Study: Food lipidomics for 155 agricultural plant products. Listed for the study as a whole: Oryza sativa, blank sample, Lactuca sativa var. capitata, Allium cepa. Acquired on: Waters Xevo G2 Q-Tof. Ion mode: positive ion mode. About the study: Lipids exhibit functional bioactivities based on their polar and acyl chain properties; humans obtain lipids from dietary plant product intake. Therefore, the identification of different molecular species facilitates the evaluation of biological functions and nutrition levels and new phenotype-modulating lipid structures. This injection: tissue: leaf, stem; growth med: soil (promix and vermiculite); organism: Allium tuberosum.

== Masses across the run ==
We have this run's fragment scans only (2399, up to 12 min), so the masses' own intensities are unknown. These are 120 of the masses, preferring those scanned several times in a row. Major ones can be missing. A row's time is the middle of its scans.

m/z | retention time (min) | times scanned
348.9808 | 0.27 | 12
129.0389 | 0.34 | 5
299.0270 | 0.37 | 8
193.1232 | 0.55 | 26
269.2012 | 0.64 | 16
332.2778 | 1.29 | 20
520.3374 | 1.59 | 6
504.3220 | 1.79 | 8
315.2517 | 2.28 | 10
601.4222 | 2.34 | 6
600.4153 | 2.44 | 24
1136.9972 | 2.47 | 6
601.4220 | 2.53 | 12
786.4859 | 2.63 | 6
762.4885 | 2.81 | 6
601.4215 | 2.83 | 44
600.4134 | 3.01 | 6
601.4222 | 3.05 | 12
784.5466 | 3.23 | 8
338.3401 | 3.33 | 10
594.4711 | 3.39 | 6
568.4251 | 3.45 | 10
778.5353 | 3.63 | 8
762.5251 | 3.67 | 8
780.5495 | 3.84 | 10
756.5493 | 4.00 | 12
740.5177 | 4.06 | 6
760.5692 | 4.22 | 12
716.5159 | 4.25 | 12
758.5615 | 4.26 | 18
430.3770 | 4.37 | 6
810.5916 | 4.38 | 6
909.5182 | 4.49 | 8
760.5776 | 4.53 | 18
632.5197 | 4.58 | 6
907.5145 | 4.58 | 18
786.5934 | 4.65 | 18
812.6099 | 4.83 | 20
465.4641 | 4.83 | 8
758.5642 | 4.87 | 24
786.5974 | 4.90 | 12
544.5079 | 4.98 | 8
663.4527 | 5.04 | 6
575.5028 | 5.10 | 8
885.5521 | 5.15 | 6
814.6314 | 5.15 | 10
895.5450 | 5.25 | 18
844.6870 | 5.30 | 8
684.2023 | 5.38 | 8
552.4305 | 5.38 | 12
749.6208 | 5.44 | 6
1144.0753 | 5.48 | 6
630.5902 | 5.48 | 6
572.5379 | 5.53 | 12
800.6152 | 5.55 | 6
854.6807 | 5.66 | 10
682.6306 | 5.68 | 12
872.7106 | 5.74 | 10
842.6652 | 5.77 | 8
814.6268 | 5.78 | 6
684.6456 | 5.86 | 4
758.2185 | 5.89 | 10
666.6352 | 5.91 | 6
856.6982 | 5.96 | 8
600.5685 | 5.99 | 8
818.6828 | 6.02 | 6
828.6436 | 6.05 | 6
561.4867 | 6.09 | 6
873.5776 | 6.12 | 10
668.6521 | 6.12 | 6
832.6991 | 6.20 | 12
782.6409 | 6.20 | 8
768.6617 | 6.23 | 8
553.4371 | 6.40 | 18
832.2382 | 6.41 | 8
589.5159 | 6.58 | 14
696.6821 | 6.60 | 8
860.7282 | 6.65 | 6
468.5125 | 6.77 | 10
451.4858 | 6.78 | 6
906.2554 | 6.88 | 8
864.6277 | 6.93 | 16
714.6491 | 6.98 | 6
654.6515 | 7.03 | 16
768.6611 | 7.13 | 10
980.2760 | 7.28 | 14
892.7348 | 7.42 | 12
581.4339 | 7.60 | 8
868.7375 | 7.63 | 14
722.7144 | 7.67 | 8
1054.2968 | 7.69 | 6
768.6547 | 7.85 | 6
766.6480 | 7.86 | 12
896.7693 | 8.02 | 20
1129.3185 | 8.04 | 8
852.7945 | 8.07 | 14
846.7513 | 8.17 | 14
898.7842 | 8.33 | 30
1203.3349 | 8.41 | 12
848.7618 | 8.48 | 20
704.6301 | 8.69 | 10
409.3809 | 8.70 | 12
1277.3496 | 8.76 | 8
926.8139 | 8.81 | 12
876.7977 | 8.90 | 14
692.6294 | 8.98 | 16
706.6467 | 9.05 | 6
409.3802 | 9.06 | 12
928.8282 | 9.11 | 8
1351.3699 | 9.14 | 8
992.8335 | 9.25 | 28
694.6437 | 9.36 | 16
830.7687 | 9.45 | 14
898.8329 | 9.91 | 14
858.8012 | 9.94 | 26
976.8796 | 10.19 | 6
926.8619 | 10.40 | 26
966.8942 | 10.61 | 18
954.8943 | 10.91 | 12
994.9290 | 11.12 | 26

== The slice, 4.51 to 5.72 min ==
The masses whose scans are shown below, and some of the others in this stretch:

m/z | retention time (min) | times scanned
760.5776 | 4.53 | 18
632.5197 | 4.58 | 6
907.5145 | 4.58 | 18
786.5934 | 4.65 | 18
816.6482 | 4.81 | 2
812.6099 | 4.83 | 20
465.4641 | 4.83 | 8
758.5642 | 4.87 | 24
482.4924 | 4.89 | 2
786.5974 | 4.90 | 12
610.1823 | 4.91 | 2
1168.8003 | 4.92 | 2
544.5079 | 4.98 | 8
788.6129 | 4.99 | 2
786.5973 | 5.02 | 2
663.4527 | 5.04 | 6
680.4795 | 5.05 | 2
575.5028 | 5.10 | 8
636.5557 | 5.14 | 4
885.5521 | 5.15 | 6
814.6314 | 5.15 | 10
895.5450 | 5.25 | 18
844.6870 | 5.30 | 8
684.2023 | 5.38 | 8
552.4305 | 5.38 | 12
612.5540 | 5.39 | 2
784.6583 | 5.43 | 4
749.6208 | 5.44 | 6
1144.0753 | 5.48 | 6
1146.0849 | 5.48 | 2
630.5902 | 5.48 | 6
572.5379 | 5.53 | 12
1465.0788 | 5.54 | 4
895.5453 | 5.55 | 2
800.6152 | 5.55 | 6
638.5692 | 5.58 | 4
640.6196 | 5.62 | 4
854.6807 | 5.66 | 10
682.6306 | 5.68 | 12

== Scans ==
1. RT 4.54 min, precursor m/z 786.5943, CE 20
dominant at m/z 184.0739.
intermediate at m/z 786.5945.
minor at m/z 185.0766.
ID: Composition C44H85NO8P+; not identified further. Likely class: Glycerophospholipids. A better scan would help confirm this.

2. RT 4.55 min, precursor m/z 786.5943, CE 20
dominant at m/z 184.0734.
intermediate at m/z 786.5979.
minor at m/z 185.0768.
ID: Best ion formula, uncertain: C44H85NO8P+. Likely class: Glycerophospholipids.
Peak formulas, by exact mass:
- 184.0734 = C5H15NO4P+
- 786.5979 = C44H85NO8P+ precursor

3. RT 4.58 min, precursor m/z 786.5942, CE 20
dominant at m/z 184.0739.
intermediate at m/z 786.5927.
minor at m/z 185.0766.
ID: Best ion formula, uncertain: C44H85NO8P+.

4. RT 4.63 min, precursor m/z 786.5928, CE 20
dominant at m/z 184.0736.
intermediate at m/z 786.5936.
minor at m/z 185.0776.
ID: Best ion formula, uncertain: C44H85NO8P+.

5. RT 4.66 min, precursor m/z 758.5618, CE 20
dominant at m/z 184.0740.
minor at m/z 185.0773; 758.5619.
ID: Likely formula C42H80NO8P ([M+H]+, ion C42H81NO8P+). Likely class: Glycerophospholipids. A better scan would help confirm this.

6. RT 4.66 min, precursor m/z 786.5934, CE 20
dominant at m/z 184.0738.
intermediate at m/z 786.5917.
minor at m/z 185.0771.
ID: Composition C44H85NO8P+; not identified further. Likely class: Glycerophospholipids. A better scan would help confirm this.

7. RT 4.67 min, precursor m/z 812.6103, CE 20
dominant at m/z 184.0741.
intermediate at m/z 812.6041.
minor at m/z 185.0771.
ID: Likely formula C46H86NO8P ([M+H]+, ion C46H87NO8P+). Likely class: Glycerophospholipids. A better scan would help confirm this.

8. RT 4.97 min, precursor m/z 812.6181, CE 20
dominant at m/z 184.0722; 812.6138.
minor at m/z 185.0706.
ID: Likely the lipid PC 38:3 (C46H86NO8P, [M+H]+). A better scan would help confirm this.
Peak formulas, by exact mass:
- 184.0722 = C5H15NO4P+
- 812.6138 = C46H87NO8P+ precursor

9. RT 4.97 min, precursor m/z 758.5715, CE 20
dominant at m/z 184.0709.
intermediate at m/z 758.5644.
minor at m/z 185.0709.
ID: Best ion formula, uncertain: C42H81NO8P+. Likely class: Glycerophospholipids.

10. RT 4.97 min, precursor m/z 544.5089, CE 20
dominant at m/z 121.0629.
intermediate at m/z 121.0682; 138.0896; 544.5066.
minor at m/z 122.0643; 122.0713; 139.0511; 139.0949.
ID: Composition C36H66NO2+; not identified further. Some main peaks are unassigned, so the spectrum may be mixed.

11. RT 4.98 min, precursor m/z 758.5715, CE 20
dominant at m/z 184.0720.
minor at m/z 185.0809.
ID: Likely the lipid PC 34:2 (C42H80NO8P, [M+H]+).
Peak formulas, by exact mass:
- 184.0720 = C5H15NO4P+

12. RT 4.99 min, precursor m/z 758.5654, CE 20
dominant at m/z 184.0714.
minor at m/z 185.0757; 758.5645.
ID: A weak lead: PC 34:2, C42H80NO8P, [M+H]+.
Peak formulas, by exact mass:
- 184.0714 = C5H15NO4P+
- 758.5645 = C42H81NO8P+ precursor

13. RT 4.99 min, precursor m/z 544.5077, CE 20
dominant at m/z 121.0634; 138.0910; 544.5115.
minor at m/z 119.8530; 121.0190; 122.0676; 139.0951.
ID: [M+H]+ of C36H65NO2; a weak lead is N-[2-(4-hydroxyphenyl)ethyl]octacosanamide, CCCCCCCCCCCCCCCCCCCCCCCCCCCC(=O)NCCc1ccc(O)cc1 or something close to it. Likely class: Phenols.
Peak formulas, by exact mass:
- 121.0634 = C8H9O+
- 138.0910 = C8H12NO+
- 544.5115 = C36H66NO2+ precursor

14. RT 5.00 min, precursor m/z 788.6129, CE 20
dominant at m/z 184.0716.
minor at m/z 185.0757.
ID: Likely formula C44H86NO8P ([M+H]+, ion C44H87NO8P+). Likely class: Glycerophospholipids. A better scan would help confirm this.
Peak formulas, by exact mass:
- 184.0716 = C5H15NO4P+

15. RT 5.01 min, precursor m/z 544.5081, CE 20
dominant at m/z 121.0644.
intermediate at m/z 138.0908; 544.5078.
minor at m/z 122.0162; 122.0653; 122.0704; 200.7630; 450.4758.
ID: [M+H]+ of C36H65NO2; a weak lead is N-[2-(4-hydroxyphenyl)ethyl]octacosanamide, CCCCCCCCCCCCCCCCCCCCCCCCCCCC(=O)NCCc1ccc(O)cc1 or something close to it. Likely class: Phenols.
Peak formulas, by exact mass:
- 121.0644 = C8H9O+
- 138.0908 = C8H12NO+
- 544.5078 = C36H66NO2+ precursor

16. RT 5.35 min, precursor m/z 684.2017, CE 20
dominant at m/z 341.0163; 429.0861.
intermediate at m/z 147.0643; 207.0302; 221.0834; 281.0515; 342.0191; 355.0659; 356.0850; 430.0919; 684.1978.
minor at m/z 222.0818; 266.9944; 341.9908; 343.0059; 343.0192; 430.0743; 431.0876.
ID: Likely siloxane background ion.

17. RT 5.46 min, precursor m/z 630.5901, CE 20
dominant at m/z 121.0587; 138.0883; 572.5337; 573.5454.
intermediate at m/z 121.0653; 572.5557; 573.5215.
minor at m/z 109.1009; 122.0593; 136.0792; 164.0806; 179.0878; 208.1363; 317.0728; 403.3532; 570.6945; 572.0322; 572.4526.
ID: Likely inorganic or metal-containing ion. A better scan would help confirm this.

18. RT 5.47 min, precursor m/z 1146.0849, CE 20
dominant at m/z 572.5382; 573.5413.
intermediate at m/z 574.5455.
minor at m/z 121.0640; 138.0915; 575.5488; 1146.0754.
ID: Best ion formula, uncertain: C76H139N2O4+. What was isolated is the M+2 isotope of that ion.

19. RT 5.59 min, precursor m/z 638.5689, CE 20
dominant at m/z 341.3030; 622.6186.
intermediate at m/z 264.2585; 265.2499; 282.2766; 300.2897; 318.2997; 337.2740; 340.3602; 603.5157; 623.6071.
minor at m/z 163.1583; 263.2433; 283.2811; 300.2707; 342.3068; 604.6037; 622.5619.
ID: Best ion formula, uncertain: C39H76NO5+. Likely class: Glycerolipids.
Peak formulas, by exact mass:
- 265.2499 = C18H33O+
- 282.2766 = C18H36NO+
- 300.2707 = C21H34N+
- 300.2897 = C18H38NO2+
- 318.2997 = C18H40NO3+
- 337.2740 = C21H37O3+
- 340.3602 = C22H46NO+
- 341.3030 = C21H41O3+

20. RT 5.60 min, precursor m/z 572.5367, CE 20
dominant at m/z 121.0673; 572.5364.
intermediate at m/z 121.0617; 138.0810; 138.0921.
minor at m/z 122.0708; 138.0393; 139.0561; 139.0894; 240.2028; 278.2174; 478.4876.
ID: Composition C38H70NO2+; not identified further. A better scan would help confirm this. Some main peaks are unassigned, so the spectrum may be mixed.

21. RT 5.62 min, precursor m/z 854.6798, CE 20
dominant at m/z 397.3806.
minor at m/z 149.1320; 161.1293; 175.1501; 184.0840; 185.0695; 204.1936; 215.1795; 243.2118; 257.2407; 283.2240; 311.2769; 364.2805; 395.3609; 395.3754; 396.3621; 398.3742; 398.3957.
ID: Likely CCC=CCC=CCC=CCCCCCCCC(=O)OCC1OC(OC2CCC3(C)C(=CCC4C3CCC3(C)C(C(C)CCC(CC)C(C)C)CCC43)C2)C(O)C(O)C1O or a close isomer (C53H88O7, [M+NH4]+). Likely class: Steroids and steroid derivatives.
Chance of each structure for C53H88O7 [M+NH4]+:
- CCC=CCC=CCC=CCCCCCCCC(=O)OCC1OC(OC2CCC3(C)C(=CCC4C3CCC3(C)C(C(C)CCC(CC)C(C)C)CCC43)C2)C(O)C(O)C1O (9%)
- CCCCCCC=CCC=CCCCCCCCC(=O)OCC1OC(OC2CCC3(C)C(=CCC4C3CCC3(C)C(C(C)C=CC(C)C(C)C)CCC43)C2)C(O)C(O)C1O (4%)
- CC=C(CCC(C)C1CCC2C3CC=C4CC(OC5OC(COC(=O)CCCCCCCC=CCC=CCCCCC)C(O)C(O)C5O)CCC4(C)C3CCC12C)C(C)C (4%)
- other (83%)
Peak formulas, by exact mass:
- 149.1320 = C11H17+
- 175.1501 = C13H19+
- 204.1936 = C11H26NO2+
- 243.2118 = C18H27+
- 283.2240 = C17H31O3+
- 396.3621 = C28H46N+
- 397.3806 = C29H49+
- 398.3957 = C25H52NO2+

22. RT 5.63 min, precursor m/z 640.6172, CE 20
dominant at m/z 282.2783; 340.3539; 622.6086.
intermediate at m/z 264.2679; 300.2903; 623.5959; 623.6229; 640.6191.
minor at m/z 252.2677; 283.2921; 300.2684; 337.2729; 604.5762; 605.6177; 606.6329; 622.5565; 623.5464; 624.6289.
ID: A weak lead: Cer 40:0;O3, C40H81NO4, [M+H]+.
Peak formulas, by exact mass:
- 252.2677 = C17H34N+
- 264.2679 = C18H34N+
- 282.2783 = C18H36NO+
- 300.2684 = C21H34N+
- 300.2903 = C18H38NO2+
- 337.2729 = C21H37O3+
- 340.3539 = C22H46NO+
- 622.6086 = C40H80NO3+ loss of H2O
- 623.5959 = C40H79O4+ loss of NH3
- 640.6191 = C40H82NO4+ precursor

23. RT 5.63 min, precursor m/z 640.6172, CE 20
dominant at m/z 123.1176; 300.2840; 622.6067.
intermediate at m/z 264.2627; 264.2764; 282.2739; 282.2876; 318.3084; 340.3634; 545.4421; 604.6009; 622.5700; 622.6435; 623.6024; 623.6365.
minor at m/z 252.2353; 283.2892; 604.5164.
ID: Likely the lipid Cer 40:0;O3 (C40H81NO4, [M+H]+).
Peak formulas, by exact mass:
- 123.1176 = C9H15+
- 604.6009 = C40H78NO2+ loss of 2 H2O
- 622.6067 = C40H80NO3+ loss of H2O
- 623.6024 = C40H79O4+ loss of NH3

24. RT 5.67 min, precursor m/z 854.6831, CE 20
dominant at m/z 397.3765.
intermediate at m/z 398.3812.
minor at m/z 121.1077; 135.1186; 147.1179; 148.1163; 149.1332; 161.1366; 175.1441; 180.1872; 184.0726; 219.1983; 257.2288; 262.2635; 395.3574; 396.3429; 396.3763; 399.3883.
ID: Likely formula C53H88O7 ([M+NH4]+, ion C53H92NO7+). Some main peaks are unassigned, so the spectrum may be mixed.

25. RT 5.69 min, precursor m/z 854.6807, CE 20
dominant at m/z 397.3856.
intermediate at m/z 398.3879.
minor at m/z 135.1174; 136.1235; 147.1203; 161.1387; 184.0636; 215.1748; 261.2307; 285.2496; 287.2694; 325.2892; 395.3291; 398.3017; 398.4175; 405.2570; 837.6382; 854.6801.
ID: Likely CCC=CCC=CCC=CCCCCCCCC(=O)OCC1OC(OC2CCC3(C)C(=CCC4C3CCC3(C)C(C(C)CCC(CC)C(C)C)CCC43)C2)C(O)C(O)C1O or a close isomer (C53H88O7, [M+NH4]+). Likely class: Steroids and steroid derivatives.
Chance of each structure for C53H88O7 [M+NH4]+:
- CCC=CCC=CCC=CCCCCCCCC(=O)OCC1OC(OC2CCC3(C)C(=CCC4C3CCC3(C)C(C(C)CCC(CC)C(C)C)CCC43)C2)C(O)C(O)C1O (14%)
- other (86%)
Peak formulas, by exact mass:
- 135.1174 = C10H15+
- 325.2892 = C24H37+
- 395.3291 = C28H43O+
- 397.3856 = C29H49+
- 405.2570 = C31H33+
- 854.6801 = C53H92NO7+ precursor

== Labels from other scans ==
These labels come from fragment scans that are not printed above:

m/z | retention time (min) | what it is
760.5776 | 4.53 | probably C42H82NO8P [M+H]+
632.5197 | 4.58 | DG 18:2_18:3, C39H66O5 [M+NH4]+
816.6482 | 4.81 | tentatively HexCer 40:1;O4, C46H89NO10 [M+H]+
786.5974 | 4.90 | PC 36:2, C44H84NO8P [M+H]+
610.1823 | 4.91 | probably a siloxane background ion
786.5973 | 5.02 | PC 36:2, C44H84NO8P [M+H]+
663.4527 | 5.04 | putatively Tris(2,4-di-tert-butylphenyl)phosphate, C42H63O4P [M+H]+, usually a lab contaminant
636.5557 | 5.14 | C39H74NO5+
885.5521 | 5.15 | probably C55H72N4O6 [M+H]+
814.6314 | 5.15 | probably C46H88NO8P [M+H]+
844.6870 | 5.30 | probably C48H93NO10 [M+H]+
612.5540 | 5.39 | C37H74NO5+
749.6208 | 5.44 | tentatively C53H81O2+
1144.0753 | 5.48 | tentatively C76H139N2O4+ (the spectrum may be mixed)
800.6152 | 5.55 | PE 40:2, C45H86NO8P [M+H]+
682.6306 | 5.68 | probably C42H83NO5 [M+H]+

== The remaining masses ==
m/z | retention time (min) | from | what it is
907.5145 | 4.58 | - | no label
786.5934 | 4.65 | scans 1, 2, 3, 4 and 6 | probably C44H85NO8P+
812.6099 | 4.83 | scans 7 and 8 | likely PC 38:3, C46H86NO8P [M+H]+
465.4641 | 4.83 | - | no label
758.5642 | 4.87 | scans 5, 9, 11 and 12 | likely PC 34:2, C42H80NO8P [M+H]+
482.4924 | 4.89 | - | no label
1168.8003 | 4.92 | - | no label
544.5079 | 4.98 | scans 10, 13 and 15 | tentatively N-[2-(4-hydroxyphenyl)ethyl]octacosanamide or an isomer, C36H65NO2 [M+H]+
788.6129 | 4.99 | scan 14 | probably C44H86NO8P [M+H]+
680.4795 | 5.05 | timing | probably [M+NH4]+ of the molecule that gives 663.4527 (putatively Tris(2,4-di-tert-butylphenyl)phosphate), usually a lab contaminant
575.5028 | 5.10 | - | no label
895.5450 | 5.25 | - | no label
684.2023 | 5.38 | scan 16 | probably a siloxane background ion
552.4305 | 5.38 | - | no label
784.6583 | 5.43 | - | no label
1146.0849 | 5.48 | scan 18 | perhaps an isotope peak of C76H139N2O4+
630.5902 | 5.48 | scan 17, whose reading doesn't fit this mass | no label
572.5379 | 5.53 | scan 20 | probably C38H70NO2+ (the spectrum may be mixed)
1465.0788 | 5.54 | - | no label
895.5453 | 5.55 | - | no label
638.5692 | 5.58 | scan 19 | tentatively C39H76NO5+
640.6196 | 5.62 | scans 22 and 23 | likely Cer 40:0;O3, C40H81NO4 [M+H]+
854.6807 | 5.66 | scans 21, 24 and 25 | likely CCC=CCC=CCC=CCCCCCCCC(=O)OCC1OC(OC2CCC3(C)C(=CCC4C3CCC3(C)C(C(C)CCC(CC)C(C)C)CCC43)C2)C(O)C(O)C1O or an isomer, C53H88O7 [M+NH4]+

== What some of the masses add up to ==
- At 5.04 min, 2 masses probably come from one molecule, putatively Tris(2,4-di-tert-butylphenyl)phosphate (C42H63O4P), usually a lab contaminant: 663.4527 [M+H]+ and 680.4795 [M+NH4]+.